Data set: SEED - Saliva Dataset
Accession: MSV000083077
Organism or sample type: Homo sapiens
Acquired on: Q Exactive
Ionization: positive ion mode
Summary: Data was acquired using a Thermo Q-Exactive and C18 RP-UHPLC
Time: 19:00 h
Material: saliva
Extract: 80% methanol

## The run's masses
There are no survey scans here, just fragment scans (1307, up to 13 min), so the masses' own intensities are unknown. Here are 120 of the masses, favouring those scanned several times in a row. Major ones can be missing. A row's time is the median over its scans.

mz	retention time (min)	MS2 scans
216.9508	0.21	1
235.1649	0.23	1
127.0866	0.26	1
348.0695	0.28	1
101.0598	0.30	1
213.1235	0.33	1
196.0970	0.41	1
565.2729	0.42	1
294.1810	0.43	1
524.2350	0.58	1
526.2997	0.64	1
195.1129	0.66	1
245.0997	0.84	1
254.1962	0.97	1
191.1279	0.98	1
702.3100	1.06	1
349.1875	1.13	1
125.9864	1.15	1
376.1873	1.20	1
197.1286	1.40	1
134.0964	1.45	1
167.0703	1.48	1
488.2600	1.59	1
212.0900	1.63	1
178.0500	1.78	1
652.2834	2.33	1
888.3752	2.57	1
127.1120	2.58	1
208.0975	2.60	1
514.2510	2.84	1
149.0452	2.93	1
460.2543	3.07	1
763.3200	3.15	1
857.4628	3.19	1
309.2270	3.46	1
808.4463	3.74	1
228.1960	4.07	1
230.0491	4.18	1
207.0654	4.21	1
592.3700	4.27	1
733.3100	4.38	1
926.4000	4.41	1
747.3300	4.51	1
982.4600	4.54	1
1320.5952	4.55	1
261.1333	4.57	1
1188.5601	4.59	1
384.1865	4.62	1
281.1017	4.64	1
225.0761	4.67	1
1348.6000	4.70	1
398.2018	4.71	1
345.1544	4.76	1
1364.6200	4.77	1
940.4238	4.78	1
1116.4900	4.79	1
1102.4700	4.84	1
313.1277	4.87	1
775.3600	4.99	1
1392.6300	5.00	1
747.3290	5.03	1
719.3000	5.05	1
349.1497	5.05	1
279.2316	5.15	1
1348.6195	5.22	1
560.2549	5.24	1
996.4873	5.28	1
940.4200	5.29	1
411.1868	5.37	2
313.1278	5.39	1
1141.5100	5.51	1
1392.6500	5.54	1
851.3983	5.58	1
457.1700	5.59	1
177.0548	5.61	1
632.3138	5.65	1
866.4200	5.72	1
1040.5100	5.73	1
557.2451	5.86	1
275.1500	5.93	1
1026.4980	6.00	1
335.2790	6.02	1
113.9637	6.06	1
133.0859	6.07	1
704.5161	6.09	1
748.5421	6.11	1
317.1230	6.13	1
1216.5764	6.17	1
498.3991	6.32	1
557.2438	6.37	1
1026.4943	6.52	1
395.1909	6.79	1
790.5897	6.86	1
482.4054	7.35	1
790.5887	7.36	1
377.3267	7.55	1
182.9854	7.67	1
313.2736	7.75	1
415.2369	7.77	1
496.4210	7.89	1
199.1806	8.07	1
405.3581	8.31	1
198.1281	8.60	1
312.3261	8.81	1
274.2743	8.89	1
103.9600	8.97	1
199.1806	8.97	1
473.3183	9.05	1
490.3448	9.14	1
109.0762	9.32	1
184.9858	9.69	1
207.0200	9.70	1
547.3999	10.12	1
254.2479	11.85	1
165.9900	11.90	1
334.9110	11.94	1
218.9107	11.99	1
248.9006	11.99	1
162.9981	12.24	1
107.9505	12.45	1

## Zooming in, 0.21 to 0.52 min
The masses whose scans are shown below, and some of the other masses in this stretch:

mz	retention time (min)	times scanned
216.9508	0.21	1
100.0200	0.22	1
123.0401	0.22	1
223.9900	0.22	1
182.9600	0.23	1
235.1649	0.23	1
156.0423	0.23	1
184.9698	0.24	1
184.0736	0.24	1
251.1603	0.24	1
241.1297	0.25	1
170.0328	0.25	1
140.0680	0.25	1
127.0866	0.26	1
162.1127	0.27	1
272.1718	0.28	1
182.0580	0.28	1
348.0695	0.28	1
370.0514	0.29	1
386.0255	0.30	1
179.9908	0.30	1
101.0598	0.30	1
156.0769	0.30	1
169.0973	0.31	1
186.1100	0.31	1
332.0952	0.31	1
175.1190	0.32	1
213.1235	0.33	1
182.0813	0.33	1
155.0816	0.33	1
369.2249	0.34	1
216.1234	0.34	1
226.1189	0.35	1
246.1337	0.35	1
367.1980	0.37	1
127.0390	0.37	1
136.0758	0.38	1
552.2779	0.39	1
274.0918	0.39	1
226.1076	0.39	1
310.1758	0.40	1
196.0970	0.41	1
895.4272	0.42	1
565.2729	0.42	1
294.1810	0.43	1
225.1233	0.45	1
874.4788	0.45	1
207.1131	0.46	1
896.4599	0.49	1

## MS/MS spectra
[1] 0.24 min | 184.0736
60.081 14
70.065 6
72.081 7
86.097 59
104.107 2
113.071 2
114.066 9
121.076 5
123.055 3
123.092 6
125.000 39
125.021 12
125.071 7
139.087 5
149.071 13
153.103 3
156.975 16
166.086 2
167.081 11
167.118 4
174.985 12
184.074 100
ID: Ion formula C5H15NO4P+; adduct and structure open. Likely class: Organic phosphoric acids and derivatives.
Peaks: m/z 184.074 precursor; m/z 125.000 C2H6O4P+ loss of C3H9N; m/z 86.097 C5H12N+ loss of H3PO4; m/z 72.081 C4H10N+ loss of CH5O4P; m/z 70.065 C4H8N+; m/z 60.081 C3H10N+ loss of C2H5O4P

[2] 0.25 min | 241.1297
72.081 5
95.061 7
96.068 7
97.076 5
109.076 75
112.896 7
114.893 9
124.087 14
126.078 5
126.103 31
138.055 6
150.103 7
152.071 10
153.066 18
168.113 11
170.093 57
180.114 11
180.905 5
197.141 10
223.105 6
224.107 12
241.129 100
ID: Level 2: Anserine | C10H16N4O3 | [M+H]+ | N(=C(O)CCN)C(Cc1cncn1C)C(=O)O. (Organic acids and derivatives / Peptidomimetics).
Peaks: m/z 241.129 precursor; m/z 197.141 C9H17N4O+ loss of CO2; m/z 180.114 C9H14N3O+ loss of CH3NO2; m/z 170.093 C7H12N3O2+ loss of C3H5NO; m/z 168.113 C8H14N3O+ loss of C2H3NO2; m/z 153.066 C7H9N2O2+ (*C(Cc1cncn1C)C(=O)O); m/z 150.103 C8H12N3+ loss of C2H5NO3; m/z 126.103 C6H12N3+ loss of C4H5NO3; m/z 124.087 C6H10N3+ loss of C4H7NO3; m/z 109.076 C6H9N2+ loss of C4H8N2O3; m/z 97.076 C5H9N2+ (*Cc1cncn1C); m/z 95.061 C5H7N2+ (*Cc1cncn1C)

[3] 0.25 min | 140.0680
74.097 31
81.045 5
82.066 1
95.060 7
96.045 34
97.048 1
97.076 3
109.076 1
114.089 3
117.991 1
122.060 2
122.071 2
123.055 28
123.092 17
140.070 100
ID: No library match. Formula: undetermined. Fragments with one fitting formula: 96.045 C5H6NO+, 95.060 C5H7N2+, 81.045 C4H5N2+.

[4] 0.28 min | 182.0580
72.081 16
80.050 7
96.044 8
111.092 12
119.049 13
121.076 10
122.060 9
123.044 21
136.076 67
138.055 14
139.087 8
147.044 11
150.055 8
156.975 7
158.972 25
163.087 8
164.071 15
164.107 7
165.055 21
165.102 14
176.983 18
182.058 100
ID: Ion formula probably C7H13KNO2+. Another ion of the same compound would help confirm this.

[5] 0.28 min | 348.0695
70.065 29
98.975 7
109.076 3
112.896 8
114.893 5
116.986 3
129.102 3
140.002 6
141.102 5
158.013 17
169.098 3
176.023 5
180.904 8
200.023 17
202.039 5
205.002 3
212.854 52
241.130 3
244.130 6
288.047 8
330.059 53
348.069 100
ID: Ion formula probably C10H15N5O7P+. A better scan would help confirm this.

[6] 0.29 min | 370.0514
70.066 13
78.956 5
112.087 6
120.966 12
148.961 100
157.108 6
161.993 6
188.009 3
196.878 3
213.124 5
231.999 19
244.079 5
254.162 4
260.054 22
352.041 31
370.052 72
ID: Ion formula C11H18KNNaO9+; adduct and structure open. Another ion of the same compound would help confirm this.

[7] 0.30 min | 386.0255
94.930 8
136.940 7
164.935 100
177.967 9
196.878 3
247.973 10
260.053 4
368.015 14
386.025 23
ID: Reads as inorganic or metal-containing ion.

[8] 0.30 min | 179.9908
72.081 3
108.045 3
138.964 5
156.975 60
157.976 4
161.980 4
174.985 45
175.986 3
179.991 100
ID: Reads as inorganic or metal-containing ion.

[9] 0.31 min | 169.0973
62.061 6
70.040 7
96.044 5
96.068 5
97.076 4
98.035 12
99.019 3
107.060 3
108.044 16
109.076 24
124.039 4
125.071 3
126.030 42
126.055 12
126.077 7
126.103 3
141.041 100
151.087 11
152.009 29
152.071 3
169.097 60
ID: Ion formula C8H13N2O2+; adduct and structure open.

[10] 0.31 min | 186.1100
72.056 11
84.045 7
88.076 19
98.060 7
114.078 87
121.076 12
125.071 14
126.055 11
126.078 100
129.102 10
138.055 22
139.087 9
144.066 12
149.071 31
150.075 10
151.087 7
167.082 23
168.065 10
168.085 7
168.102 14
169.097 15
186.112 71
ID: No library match. Formula: undetermined. Fragments with one fitting formula: 129.102 C6H13N2O+, 126.055 C6H8NO2+, 125.071 C6H9N2O+, 88.076 C4H10NO+.

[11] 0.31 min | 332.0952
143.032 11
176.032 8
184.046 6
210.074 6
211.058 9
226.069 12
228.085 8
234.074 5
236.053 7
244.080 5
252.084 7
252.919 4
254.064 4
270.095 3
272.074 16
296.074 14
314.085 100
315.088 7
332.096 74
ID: N-acetylneuraminate, C11H19NO9, [M+Na]+, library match (level 2). SMILES CC(=O)NC1C(O)CC(O)(C(=O)O)OC1C(O)C(O)CO. Class: Organooxygen compounds.
Peaks: m/z 332.096 precursor; m/z 314.085 C11H17NNaO8+ loss of H2O; m/z 272.074 C9H15NNaO7+ loss of C2H4O2; m/z 270.095 C10H17NNaO6+ loss of CH2O3; m/z 254.064 C9H13NNaO6+ loss of C2H6O3; m/z 252.084 C10H15NNaO5+ loss of CH4O4; m/z 244.080 C8H15NNaO6+ loss of C3H4O3; m/z 228.085 C8H15NNaO5+ loss of C3H4O4; m/z 226.069 C8H13NNaO5+ loss of C3H6O4; m/z 211.058 C8H12NaO5+ loss of C3H7NO4; m/z 210.074 C8H13NNaO4+ loss of C3H6O5; m/z 143.032 C4H8NaO4+ loss of C7H11NO5

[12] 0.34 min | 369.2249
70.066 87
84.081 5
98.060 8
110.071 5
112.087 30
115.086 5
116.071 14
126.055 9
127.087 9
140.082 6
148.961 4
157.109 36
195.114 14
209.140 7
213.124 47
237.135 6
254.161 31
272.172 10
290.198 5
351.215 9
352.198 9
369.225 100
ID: [M+H]+ of C16H28N6O4; probably H-arg-pro-pro-oh sulfate salt, NC(N)=NCCCC(N)C(=O)N1CCCC1C(=O)N1CCCC1C(=O)O or a near isomer. Likely class: Polypeptides.
Peaks: m/z 369.225 precursor; m/z 352.198 C16H26N5O4+ loss of NH3; m/z 351.215 C16H27N6O3+ loss of H2O; m/z 290.198 C15H24N5O+ loss of CH5NO3; m/z 272.172 C11H22N5O3+ loss of C5H7NO; m/z 254.161 C11H20N5O2+ loss of C5H9NO2; m/z 237.135 C11H17N4O2+ loss of C5H12N2O2; m/z 213.124 C10H17N2O3+ loss of C6H12N4O; m/z 209.140 C10H17N4O+ loss of C6H12N2O3; m/z 195.114 C10H15N2O2+ loss of C6H14N4O2; m/z 157.109 C6H13N4O+; m/z 140.082 C6H10N3O+; m/z 127.087 C6H11N2O+; m/z 126.055 C6H8NO2+; m/z 116.071 C5H10NO2+; m/z 115.086 C5H11N2O+; m/z 112.087 C5H10N3+; m/z 110.071 C5H8N3+; m/z 98.060 C5H8NO+; m/z 84.081 C5H10N+; m/z 70.066 C4H8N+

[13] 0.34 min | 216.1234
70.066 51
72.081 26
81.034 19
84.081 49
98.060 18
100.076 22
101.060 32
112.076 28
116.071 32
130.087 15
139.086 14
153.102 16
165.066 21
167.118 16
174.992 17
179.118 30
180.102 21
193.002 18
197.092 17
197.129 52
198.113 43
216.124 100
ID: C10H18NO4+; most likely C10H17NO4 as [M+H]+. No structure assigned. Likely class: Carboxylic acids and derivatives.
Peaks: m/z 216.124 precursor; m/z 198.113 C10H16NO3+ loss of H2O; m/z 180.102 C10H14NO2+ loss of 2 H2O; m/z 130.087 C6H12NO2+ loss of C4H6O2; m/z 116.071 C5H10NO2+ loss of C5H8O2; m/z 112.076 C6H10NO+ loss of C4H8O3; m/z 101.060 C5H9O2+ loss of C5H9NO2; m/z 100.076 C5H10NO+ loss of C5H8O3; m/z 98.060 C5H8NO+ loss of C5H10O3; m/z 84.081 C5H10N+ loss of C5H8O4; m/z 81.034 C5H5O+ loss of C5H13NO3; m/z 72.081 C4H10N+ loss of C6H8O4; m/z 70.066 C4H8N+ loss of C6H10O4

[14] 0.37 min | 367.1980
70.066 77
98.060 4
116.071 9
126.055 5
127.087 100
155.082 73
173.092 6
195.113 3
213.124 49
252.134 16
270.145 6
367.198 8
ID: [M+H]+ of C17H26N4O5; a weak lead is NCC(=O)N1CCCC1C(=O)N1CCCC1C(=O)N1CCCC1C(=O)O or something close to it. Likely class: Polypeptides.
Peaks: m/z 367.198 precursor; m/z 270.145 C12H20N3O4+ loss of C5H7NO; m/z 252.134 C12H18N3O3+ loss of C5H9NO2; m/z 213.124 C10H17N2O3+ loss of C7H10N2O2; m/z 173.092 C7H13N2O3+ loss of C10H14N2O2; m/z 155.082 C7H11N2O2+; m/z 127.087 C6H11N2O+; m/z 126.055 C6H8NO2+; m/z 116.071 C5H10NO2+; m/z 98.060 C5H8NO+; m/z 70.066 C4H8N+

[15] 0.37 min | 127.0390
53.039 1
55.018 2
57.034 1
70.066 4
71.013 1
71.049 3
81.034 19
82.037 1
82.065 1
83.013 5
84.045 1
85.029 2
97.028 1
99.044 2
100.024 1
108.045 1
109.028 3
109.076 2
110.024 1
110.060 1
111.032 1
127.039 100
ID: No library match. Formula: undetermined. Mass differences fit H2O to 109.028, CH2O2 to 81.034. Fragments with one fitting formula: 109.028 C6H5O2+, 99.044 C5H7O2+, 85.029 C4H5O2+, 83.013 C4H3O2+, 81.034 C5H5O+, 71.049 C4H7O+, 57.034 C3H5O+, 55.018 C3H3O+, 53.039 C4H5+.

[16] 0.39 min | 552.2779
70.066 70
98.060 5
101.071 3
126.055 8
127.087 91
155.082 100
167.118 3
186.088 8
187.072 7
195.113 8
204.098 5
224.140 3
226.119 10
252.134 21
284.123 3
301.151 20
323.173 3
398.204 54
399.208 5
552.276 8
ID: C24H38N7O8+; most likely C24H37N7O8 as [M+H]+. No structure assigned. Likely class: Polypeptides.
Candidates for C24H37N7O8 [M+H]+, with the chance of each: NCC(=O)N1CCCC1C(=O)N1CCCC1C(=O)N1CCCC1C(=O)NC(CCC(N)=O)C(=O)NCC(=O)O (in silico) 22%; not listed 78%
Peaks: m/z 552.276 precursor; m/z 398.204 C17H28N5O6+ loss of C7H10N2O2; m/z 301.151 C12H21N4O5+; m/z 252.134 C12H18N3O3+; m/z 226.119 C10H16N3O3+; m/z 204.098 C7H14N3O4+; m/z 195.113 C10H15N2O2+; m/z 186.088 C7H12N3O3+; m/z 155.082 C7H11N2O2+; m/z 127.087 C6H11N2O+; m/z 126.055 C6H8NO2+; m/z 98.060 C5H8NO+; m/z 70.066 C4H8N+

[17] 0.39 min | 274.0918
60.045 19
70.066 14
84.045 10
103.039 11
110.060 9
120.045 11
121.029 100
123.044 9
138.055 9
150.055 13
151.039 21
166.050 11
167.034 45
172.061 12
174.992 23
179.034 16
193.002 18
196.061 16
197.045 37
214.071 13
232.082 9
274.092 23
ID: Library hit: N-acetylneuraminate; C11H19NO9; [M+H-2H2O]+; CC(=O)NC1C(O)CC(O)(C(=O)O)OC1C(O)C(O)CO. Class: Organic oxygen compounds > Organooxygen compounds.
Peaks: m/z 274.092 precursor; m/z 232.082 C9H14NO6+ loss of C2H2O; m/z 214.071 C9H12NO5+ loss of C2H4O2; m/z 197.045 C9H9O5+ loss of C2H7NO2; m/z 196.061 C9H10NO4+ loss of C2H6O3; m/z 179.034 C9H7O4+; m/z 172.061 C7H10NO4+ loss of C4H6O3; m/z 167.034 C8H7O4+ loss of C3H9NO3; m/z 166.050 C8H8NO3+ loss of C3H8O4; m/z 151.039 C8H7O3+ loss of C3H9NO4; m/z 150.055 C8H8NO2+ loss of C3H8O5; m/z 138.055 C7H8NO2+ loss of C4H8O5; m/z 123.044 C7H7O2+ loss of C4H9NO5; m/z 121.029 C7H5O2+ loss of C4H11NO5; m/z 120.045 C7H6NO+ loss of C4H10O6; m/z 110.060 C6H8NO+ loss of C5H8O6; m/z 103.039 C4H7O3+ loss of C7H9NO4; m/z 84.045 C4H6NO+ loss of C7H10O6; m/z 60.045 C2H6NO+

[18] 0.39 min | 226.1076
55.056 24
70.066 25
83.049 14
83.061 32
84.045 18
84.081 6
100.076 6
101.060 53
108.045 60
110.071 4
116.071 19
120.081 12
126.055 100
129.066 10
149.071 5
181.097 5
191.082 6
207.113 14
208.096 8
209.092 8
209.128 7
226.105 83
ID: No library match. Tentative formulas, best first: C11H16NO4+ 0.82. The first would be C11H15NO4 as [M+H]+. Assuming C11H16NO4+: assigned product ions: 126.055 C6H8NO2+, 120.081 C8H10N+, 116.071 C5H10NO2+, 108.045 C6H6NO+, 101.060 C5H9O2+, 100.076 C5H10NO+, 84.081 C5H10N+, 84.045 C4H6NO+, 83.049 C5H7O+.

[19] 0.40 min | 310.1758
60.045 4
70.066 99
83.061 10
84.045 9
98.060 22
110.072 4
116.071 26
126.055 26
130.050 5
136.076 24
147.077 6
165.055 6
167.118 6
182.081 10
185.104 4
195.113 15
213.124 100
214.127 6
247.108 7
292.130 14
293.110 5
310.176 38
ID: [M+H]+ of C15H23N3O4; probably Pro-Pro-Pro, O=C(O)C1CCCN1C(=O)C1CCCN1C(=O)C1CCCN1 or a near isomer. Likely class: Polypeptides.
Peaks: m/z 310.176 precursor; m/z 247.108 C13H15N2O3+; m/z 213.124 C10H17N2O3+ loss of C5H7NO; m/z 195.113 C10H15N2O2+ loss of C5H9NO2; m/z 182.081 C9H12NO3+ loss of C6H12N2O; m/z 167.118 C9H15N2O+ loss of C6H9NO3; m/z 165.055 C9H9O3+ loss of C6H15N3O; m/z 147.077 C5H11N2O3+ loss of C10H13NO; m/z 136.076 C8H10NO+ loss of C7H14N2O3; m/z 130.050 C5H8NO3+ loss of C10H16N2O; m/z 126.055 C6H8NO2+ loss of C9H16N2O2; m/z 116.071 C5H10NO2+ loss of C10H14N2O2; m/z 98.060 C5H8NO+; m/z 84.045 C4H6NO+; m/z 83.061 C4H7N2+; m/z 70.066 C4H8N+

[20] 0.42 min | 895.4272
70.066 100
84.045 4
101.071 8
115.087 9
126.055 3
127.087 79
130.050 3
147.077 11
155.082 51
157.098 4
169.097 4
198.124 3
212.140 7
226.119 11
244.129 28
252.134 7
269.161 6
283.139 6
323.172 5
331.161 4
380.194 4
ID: Ion formula probably C37H59N12O14+.
Peaks: m/z 252.134 C12H18N3O3+; m/z 244.129 C10H18N3O4+; m/z 226.119 C10H16N3O3+; m/z 212.140 C10H18N3O2+; m/z 169.097 C8H13N2O2+; m/z 155.082 C7H11N2O2+; m/z 147.077 C5H11N2O3+; m/z 127.087 C6H11N2O+; m/z 115.087 C5H11N2O+; m/z 101.071 C4H9N2O+; m/z 84.045 C4H6NO+; m/z 70.066 C4H8N+

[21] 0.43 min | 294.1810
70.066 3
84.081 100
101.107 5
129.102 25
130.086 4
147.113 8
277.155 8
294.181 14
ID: [M+H]+ of C15H23N3O3; a weak lead is Lysylphenylalanine, NCCCCC(N)C(=O)NC(Cc1ccccc1)C(=O)O or something close to it. Likely class: Carboxylic acids and derivatives.
Peaks: m/z 294.181 precursor; m/z 277.155 C15H21N2O3+ loss of NH3; m/z 147.113 C6H15N2O2+ loss of C9H9NO; m/z 129.102 C6H13N2O+ loss of C9H11NO2; m/z 101.107 C5H13N2+ loss of C10H11NO3; m/z 84.081 C5H10N+

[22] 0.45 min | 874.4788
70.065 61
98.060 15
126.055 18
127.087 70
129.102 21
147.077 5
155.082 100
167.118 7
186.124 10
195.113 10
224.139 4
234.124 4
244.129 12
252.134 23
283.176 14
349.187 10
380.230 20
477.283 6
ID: C40H64N11O11+; most likely C40H63N11O11 as [M+H]+. No structure assigned. Likely class: Polypeptides.
Candidates for C40H63N11O11 [M+H]+, with the chance of each: NCCCCC(NC(=O)CNC(=O)C1CCCN1C(=O)C1CCCN1C(=O)C1CCCN1C(=O)C1CCCN1C(=O)CN)C(=O)N1CCCC1C(=O)NC(CCC(N)=O)C(=O)O (in silico) 14%; not listed 86%
Peaks: m/z 252.134 C12H18N3O3+; m/z 244.129 C10H18N3O4+; m/z 224.139 C11H18N3O2+; m/z 195.113 C10H15N2O2+; m/z 186.124 C8H16N3O2+; m/z 167.118 C9H15N2O+; m/z 155.082 C7H11N2O2+; m/z 147.077 C5H11N2O3+; m/z 129.102 C6H13N2O+; m/z 127.087 C6H11N2O+; m/z 126.055 C6H8NO2+; m/z 98.060 C5H8NO+; m/z 70.065 C4H8N+

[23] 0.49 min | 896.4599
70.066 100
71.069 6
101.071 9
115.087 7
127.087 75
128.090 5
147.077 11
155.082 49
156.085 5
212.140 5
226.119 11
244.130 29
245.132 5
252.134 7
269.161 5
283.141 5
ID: Elutes with scan 22, and the two masses fit one molecule, C40H63N11O11, as [M+H]+ there and [M+Na]+ here. That would make the ion C40H63N11NaO11+.
Peaks: m/z 269.161 C12H21N4O3+; m/z 252.134 C12H18N3O3+; m/z 226.119 C10H16N3O3+; m/z 212.140 C10H18N3O2+; m/z 155.082 C7H11N2O2+; m/z 147.077 C5H11N2O3+; m/z 127.087 C6H11N2O+; m/z 115.087 C5H11N2O+; m/z 101.071 C4H9N2O+; m/z 70.066 C4H8N+

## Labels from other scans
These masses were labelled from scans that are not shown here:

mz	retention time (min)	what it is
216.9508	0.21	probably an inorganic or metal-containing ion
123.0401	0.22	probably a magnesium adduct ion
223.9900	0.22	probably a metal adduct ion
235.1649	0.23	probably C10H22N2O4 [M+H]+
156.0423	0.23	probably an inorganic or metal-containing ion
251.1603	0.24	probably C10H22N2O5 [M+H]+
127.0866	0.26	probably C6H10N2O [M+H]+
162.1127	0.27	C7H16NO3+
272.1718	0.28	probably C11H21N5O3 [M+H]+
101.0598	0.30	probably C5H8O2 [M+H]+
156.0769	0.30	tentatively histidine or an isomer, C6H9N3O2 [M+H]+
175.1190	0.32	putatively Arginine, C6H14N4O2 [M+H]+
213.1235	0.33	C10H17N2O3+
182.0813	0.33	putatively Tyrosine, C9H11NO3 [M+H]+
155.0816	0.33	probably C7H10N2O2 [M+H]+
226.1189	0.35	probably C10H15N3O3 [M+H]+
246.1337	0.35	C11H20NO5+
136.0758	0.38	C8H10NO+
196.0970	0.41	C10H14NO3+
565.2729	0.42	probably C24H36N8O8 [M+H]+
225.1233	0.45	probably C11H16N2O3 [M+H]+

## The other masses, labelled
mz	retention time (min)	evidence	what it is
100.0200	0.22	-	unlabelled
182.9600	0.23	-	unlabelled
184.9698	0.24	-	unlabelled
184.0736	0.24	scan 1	C5H15NO4P+
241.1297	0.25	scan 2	putatively Anserine, C10H16N4O3 [M+H]+
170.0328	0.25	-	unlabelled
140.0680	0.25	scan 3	unlabelled
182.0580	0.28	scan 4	tentatively C7H13KNO2+
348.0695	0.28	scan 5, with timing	tentatively C10H15N5O7P+, though it may just be [M+K]+ of the molecule that gives 332.0952 (putatively N-acetylneuraminate)
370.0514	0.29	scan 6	probably C11H18KNNaO9+
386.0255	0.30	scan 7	probably an inorganic or metal-containing ion
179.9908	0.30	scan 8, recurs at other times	probably an inorganic or metal-containing ion (perhaps background, or a peak's tail)
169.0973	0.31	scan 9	probably C8H13N2O2+
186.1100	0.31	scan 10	unlabelled
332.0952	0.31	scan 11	putatively N-acetylneuraminate, C11H19NO9 [M+Na]+
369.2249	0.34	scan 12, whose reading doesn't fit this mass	unlabelled
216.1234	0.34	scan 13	probably C10H17NO4 [M+H]+
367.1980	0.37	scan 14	tentatively NCC(=O)N1CCCC1C(=O)N1CCCC1C(=O)N1CCCC1C(=O)O or an isomer, C17H26N4O5 [M+H]+
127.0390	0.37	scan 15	unlabelled
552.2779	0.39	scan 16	probably C24H37N7O8 [M+H]+
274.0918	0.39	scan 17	putatively N-acetylneuraminate, C11H19NO9 [M+H-2H2O]+
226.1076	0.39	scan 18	unlabelled
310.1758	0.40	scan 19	likely Pro-Pro-Pro or an isomer, C15H23N3O4 [M+H]+
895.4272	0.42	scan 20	tentatively C37H59N12O14+
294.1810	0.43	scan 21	tentatively Lysylphenylalanine or an isomer, C15H23N3O3 [M+H]+
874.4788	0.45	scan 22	probably C40H63N11O11 [M+H]+
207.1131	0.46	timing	probably [M+H-H2O]+ of the molecule that gives 225.1233 (C11H16N2O3)
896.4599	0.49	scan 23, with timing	probably [M+Na]+ of the molecule that gives 874.4788 (C40H63N11O11)

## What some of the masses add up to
- At 0.45 min, 2 masses probably come from one molecule, C11H16N2O3: 225.1233 [M+H]+ and 207.1131 [M+H-H2O]+.
- At 0.45 min, 2 masses probably come from one molecule, C40H63N11O11: 874.4788 [M+H]+ and 896.4599 [M+Na]+.